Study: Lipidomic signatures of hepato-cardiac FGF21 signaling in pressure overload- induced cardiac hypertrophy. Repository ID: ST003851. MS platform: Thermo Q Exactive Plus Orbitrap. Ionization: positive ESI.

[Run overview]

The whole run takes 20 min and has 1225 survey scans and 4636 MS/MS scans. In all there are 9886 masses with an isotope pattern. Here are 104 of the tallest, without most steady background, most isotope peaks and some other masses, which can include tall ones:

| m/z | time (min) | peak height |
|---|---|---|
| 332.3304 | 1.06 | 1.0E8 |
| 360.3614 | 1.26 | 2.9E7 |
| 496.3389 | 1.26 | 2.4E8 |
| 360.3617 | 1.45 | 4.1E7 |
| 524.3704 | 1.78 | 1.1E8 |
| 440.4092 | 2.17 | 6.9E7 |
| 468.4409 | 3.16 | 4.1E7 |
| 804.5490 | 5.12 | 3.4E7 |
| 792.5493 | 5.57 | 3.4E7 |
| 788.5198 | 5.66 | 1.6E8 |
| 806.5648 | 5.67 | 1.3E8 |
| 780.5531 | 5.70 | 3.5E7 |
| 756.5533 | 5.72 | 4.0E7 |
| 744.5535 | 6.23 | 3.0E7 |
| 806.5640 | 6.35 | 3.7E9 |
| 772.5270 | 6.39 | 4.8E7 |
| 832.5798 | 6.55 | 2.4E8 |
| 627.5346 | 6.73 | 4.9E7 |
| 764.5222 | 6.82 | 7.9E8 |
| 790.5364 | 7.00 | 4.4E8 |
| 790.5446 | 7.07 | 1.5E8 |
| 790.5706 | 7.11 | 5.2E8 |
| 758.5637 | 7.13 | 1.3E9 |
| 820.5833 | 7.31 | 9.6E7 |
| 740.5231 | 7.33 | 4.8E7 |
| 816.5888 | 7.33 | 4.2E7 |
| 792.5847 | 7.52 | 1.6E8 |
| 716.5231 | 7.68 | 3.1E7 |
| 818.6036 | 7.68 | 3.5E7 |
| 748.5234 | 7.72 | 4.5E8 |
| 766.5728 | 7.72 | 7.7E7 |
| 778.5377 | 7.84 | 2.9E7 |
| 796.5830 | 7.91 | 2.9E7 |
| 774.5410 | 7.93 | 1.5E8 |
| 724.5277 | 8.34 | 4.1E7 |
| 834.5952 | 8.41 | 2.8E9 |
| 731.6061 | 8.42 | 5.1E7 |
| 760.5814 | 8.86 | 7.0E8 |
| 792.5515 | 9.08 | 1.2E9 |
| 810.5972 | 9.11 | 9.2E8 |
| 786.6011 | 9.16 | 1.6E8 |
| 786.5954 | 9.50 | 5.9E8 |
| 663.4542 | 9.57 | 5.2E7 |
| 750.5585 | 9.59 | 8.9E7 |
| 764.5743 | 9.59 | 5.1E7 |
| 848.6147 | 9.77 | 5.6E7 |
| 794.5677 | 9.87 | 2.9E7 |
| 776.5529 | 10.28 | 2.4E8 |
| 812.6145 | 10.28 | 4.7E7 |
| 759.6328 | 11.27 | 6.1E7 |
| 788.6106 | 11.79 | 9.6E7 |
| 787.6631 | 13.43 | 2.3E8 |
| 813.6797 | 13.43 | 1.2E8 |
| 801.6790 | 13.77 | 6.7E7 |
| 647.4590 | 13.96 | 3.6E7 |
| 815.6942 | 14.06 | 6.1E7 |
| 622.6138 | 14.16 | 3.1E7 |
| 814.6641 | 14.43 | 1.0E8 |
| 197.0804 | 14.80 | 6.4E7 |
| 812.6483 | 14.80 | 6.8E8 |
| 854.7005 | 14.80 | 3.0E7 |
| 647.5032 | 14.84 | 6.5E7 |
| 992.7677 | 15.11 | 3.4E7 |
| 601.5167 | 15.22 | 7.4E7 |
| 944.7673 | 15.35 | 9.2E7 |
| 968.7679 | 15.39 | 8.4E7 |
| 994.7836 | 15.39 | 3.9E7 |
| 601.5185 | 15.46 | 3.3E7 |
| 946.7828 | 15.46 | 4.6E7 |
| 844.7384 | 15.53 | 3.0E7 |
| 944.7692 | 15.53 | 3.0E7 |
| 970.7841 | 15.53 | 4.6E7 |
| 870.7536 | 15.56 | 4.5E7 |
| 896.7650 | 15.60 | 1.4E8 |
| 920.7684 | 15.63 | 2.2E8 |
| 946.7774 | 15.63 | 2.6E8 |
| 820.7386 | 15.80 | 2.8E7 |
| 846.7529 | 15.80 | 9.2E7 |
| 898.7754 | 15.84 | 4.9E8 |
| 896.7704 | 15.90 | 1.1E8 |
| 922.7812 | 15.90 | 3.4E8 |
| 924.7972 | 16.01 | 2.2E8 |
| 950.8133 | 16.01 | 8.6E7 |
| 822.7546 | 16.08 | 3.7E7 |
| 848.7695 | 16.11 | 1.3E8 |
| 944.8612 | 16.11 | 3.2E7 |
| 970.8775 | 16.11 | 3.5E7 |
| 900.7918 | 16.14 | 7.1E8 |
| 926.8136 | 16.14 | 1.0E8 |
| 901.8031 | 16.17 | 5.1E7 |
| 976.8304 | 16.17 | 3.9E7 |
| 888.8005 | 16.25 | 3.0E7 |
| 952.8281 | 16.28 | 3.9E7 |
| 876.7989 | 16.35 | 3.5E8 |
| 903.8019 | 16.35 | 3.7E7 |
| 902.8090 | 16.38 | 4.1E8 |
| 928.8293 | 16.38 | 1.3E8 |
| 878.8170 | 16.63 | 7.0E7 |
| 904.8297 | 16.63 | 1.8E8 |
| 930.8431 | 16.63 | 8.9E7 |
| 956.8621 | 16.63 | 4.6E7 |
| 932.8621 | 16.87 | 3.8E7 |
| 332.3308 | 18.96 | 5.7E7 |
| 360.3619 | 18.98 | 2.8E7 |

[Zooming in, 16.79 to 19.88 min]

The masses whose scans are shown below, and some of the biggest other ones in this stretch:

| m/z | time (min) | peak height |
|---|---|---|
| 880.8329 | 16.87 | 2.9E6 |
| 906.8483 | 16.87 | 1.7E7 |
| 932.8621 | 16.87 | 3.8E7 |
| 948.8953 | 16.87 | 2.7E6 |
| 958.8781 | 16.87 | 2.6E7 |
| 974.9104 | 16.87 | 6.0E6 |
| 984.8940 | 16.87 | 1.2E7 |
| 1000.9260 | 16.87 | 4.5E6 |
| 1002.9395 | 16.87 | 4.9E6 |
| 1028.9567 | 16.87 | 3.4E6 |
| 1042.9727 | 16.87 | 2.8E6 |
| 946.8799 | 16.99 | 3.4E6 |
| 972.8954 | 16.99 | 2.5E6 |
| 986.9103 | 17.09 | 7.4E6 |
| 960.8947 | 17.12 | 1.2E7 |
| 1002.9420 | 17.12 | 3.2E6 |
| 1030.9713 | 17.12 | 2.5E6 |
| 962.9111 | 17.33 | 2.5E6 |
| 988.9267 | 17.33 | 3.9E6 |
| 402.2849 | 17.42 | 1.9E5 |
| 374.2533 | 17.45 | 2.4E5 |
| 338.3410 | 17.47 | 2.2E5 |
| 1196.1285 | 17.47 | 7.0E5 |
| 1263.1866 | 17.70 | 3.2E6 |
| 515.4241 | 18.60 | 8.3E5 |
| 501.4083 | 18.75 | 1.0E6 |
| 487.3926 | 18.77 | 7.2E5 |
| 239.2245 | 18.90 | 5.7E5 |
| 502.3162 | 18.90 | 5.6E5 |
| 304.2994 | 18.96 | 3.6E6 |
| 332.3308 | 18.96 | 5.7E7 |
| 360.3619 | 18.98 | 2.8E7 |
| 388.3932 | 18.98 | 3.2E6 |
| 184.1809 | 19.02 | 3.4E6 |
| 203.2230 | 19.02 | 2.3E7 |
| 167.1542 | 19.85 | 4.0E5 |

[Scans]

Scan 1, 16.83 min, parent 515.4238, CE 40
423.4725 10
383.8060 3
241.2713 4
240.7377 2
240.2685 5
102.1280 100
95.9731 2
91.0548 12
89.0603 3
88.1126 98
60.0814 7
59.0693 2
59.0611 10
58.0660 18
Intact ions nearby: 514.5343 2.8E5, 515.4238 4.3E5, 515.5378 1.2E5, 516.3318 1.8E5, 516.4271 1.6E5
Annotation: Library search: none. Candidate ion formulas, none certain: C29H59N2O3S+, score 0.35. Fragments with one fitting formula: 102.1280 C6H16N+, 91.0548 C7H7+, 88.1126 C5H14N+, 60.0814 C3H10N+, 59.0611 C2H7N2+, 58.0660 C3H8N+.

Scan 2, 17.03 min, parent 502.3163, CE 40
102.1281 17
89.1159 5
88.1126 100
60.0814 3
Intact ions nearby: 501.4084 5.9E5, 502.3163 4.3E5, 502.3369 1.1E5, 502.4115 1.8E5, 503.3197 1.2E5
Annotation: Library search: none. Candidate ion formulas, none certain: C29H44NO6+, score 0.63. Fragments with one fitting formula: 102.1281 C6H16N+, 88.1126 C5H14N+. The spectrum may be mixed.

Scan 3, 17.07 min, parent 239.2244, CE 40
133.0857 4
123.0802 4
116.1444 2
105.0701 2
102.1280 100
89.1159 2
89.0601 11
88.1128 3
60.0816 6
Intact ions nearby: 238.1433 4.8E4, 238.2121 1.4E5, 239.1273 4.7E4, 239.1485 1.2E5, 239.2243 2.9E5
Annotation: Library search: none. No confident formula. Fragments with one fitting formula: 102.1280 C6H16N+, 60.0816 C3H10N+.

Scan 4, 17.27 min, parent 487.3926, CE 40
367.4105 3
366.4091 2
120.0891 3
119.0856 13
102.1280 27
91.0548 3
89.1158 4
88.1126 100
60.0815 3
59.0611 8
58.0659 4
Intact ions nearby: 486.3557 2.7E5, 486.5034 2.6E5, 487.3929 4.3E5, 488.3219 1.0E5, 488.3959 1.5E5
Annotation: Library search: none. Candidate ion formulas, none certain: C27H55N2O3S+, score 0.50. The first would be C27H54N2O3S as [M+H]+. If C27H55N2O3S+: assigned ions: 119.0856 C9H11+, 102.1280 C6H16N+, 88.1126 C5H14N+, 59.0611 C2H7N2+.

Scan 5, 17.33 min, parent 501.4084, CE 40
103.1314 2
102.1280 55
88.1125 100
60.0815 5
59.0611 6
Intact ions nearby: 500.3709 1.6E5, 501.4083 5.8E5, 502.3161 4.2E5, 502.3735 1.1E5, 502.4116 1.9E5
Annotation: Ion formula probably C24H57N2O8+. This ion alone may not settle the call. Confidence 0.63.
Peaks: 102.1280 = C6H16N+ | 88.1125 = C5H14N+ | 60.0815 = C3H10N+ | 59.0611 = C2H7N2+

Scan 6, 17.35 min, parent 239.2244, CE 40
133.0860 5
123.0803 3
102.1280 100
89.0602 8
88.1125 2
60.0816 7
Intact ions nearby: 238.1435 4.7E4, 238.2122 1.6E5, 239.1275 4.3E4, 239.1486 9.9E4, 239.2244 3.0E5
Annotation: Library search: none. No confident formula. Fragments with one fitting formula: 102.1280 C6H16N+, 60.0816 C3H10N+.

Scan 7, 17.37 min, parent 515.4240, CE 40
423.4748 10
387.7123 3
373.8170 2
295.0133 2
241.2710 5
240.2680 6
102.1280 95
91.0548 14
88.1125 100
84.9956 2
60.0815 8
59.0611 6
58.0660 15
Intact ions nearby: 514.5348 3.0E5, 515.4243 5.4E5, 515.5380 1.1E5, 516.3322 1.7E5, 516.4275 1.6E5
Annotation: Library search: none. Candidate ion formulas, none certain: C29H59N2O3S+, score 0.37. Fragments with one fitting formula: 102.1280 C6H16N+, 91.0548 C7H7+, 88.1125 C5H14N+, 60.0815 C3H10N+, 59.0611 C2H7N2+, 58.0660 C3H8N+.

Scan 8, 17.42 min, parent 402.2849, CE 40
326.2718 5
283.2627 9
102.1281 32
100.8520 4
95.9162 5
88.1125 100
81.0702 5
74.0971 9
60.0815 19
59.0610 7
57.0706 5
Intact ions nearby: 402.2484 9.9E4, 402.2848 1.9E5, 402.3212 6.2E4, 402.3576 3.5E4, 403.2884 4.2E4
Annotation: Ion formula probably C21H40NO6+. Confidence 0.72. The spectrum may be mixed.
Peaks: 326.2718 = C19H36NO3+ (C2H4O3 lost) | 283.2627 = C18H35O2+ | 102.1281 = C6H16N+ | 88.1125 = C5H14N+ | 81.0702 = C6H9+ | 74.0971 = C4H12N+ | 60.0815 = C3H10N+ | 57.0706 = C4H9+

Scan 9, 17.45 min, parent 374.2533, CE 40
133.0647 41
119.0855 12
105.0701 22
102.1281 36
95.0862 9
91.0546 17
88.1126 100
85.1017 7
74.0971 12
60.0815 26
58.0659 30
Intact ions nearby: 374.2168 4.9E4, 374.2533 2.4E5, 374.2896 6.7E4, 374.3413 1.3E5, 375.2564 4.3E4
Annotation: Ion formula probably C19H36NO6+. Confidence 0.73. The spectrum may be mixed.
Peaks: 133.0647 = C9H9O+ | 119.0855 = C9H11+ | 105.0701 = C8H9+ | 102.1281 = C6H16N+ | 95.0862 = C7H11+ | 91.0546 = C7H7+ | 88.1126 = C5H14N+ | 85.1017 = C6H13+ | 74.0971 = C4H12N+ | 60.0815 = C3H10N+ | 58.0659 = C3H8N+

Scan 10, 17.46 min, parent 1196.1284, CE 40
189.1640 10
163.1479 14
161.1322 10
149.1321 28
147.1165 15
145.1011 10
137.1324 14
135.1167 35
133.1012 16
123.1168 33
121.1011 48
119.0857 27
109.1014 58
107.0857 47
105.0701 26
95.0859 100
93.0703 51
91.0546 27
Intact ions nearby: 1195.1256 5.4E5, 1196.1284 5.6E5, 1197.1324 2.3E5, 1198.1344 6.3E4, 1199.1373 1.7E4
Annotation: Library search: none. No confident formula. Fragments with one fitting formula: 163.1479 C12H19+, 161.1322 C12H17+, 149.1321 C11H17+, 147.1165 C11H15+, 145.1011 C11H13+, 137.1324 C10H17+, 135.1167 C10H15+, 133.1012 C10H13+, 123.1168 C9H15+, 121.1011 C9H13+, 119.0857 C9H11+, 109.1014 C8H13+, 107.0857 C8H11+, 105.0701 C8H9+, 95.0859 C7H11+, 93.0703 C7H9+, 91.0546 C7H7+. Possible markers: 91.0546 (benzyl or tropylium).

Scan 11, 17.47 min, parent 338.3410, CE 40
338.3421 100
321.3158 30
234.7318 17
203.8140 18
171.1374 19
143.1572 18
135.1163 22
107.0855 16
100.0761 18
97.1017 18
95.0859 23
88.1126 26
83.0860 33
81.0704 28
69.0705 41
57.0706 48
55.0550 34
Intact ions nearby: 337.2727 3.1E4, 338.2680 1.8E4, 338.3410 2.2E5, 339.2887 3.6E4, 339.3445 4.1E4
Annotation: Probably FA 22:1 amide, C22H43NO, as [M+H]+. Confidence 0.76.
Peaks: 338.3421 = C22H44NO+ precursor | 321.3158 = C22H41O+ (NH3 lost) | 135.1163 = C10H15+ | 107.0855 = C8H11+ | 100.0761 = C5H10NO+ | 97.1017 = C7H13+ | 95.0859 = C7H11+ | 88.1126 = C5H14N+ | 83.0860 = C6H11+ | 81.0704 = C6H9+ | 69.0705 = C5H9+ | 57.0706 = C4H9+ | 55.0550 = C4H7+

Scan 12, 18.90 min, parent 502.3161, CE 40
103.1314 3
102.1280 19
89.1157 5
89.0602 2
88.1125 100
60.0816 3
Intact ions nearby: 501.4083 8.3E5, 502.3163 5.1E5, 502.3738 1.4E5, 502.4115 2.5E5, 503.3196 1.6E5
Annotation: Ion formula probably C29H44NO6+. The call may need more than this one scan. Confidence 0.79. The spectrum may be mixed.

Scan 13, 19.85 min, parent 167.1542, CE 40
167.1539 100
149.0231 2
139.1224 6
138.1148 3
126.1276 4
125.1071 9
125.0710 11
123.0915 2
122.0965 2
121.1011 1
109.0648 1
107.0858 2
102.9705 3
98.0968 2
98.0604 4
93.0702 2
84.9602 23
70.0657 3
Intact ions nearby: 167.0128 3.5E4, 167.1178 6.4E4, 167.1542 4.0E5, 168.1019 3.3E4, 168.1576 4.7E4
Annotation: The ion is C10H19N2+.

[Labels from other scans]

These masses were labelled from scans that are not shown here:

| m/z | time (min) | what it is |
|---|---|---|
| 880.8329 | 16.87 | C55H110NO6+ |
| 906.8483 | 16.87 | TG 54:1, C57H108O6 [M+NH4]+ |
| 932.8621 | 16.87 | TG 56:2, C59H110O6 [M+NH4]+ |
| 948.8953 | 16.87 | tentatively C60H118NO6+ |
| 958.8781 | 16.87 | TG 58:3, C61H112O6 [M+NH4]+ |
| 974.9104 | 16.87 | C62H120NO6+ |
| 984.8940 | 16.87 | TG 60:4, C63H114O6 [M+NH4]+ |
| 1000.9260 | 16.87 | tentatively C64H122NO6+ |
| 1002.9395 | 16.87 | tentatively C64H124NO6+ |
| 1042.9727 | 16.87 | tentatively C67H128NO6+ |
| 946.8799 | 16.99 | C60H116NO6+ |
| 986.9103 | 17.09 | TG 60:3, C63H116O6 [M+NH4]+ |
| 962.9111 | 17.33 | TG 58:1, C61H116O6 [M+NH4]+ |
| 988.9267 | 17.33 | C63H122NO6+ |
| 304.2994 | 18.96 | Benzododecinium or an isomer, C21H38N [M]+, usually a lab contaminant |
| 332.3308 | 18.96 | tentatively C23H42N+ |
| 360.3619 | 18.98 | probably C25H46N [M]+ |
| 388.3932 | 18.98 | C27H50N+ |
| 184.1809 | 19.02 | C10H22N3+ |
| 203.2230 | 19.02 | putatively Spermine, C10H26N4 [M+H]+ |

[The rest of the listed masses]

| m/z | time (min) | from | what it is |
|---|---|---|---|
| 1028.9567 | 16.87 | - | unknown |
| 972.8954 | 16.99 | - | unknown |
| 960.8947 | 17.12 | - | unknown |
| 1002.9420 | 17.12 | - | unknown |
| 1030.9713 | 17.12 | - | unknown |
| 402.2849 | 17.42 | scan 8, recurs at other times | tentatively C21H40NO6+ (the spectrum may be mixed) (perhaps background, or a peak's tail) |
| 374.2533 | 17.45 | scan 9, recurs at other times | tentatively C19H36NO6+ (the spectrum may be mixed) (perhaps background, or a peak's tail) |
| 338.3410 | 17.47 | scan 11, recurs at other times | likely FA 22:1 amide, C22H43NO [M+H]+, usually a lab contaminant (perhaps background, or a peak's tail) |
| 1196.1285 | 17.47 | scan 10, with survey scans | probably an isotope peak of 1195.1252 |
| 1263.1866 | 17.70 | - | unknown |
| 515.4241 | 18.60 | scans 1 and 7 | unknown |
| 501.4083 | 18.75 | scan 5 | tentatively C24H57N2O8+ |
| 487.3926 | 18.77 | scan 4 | unknown |
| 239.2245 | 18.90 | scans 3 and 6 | unknown |
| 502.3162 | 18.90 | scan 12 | tentatively C29H44NO6+ (the spectrum may be mixed) |
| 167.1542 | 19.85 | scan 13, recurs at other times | probably C10H19N2+ (perhaps background, or a peak's tail) |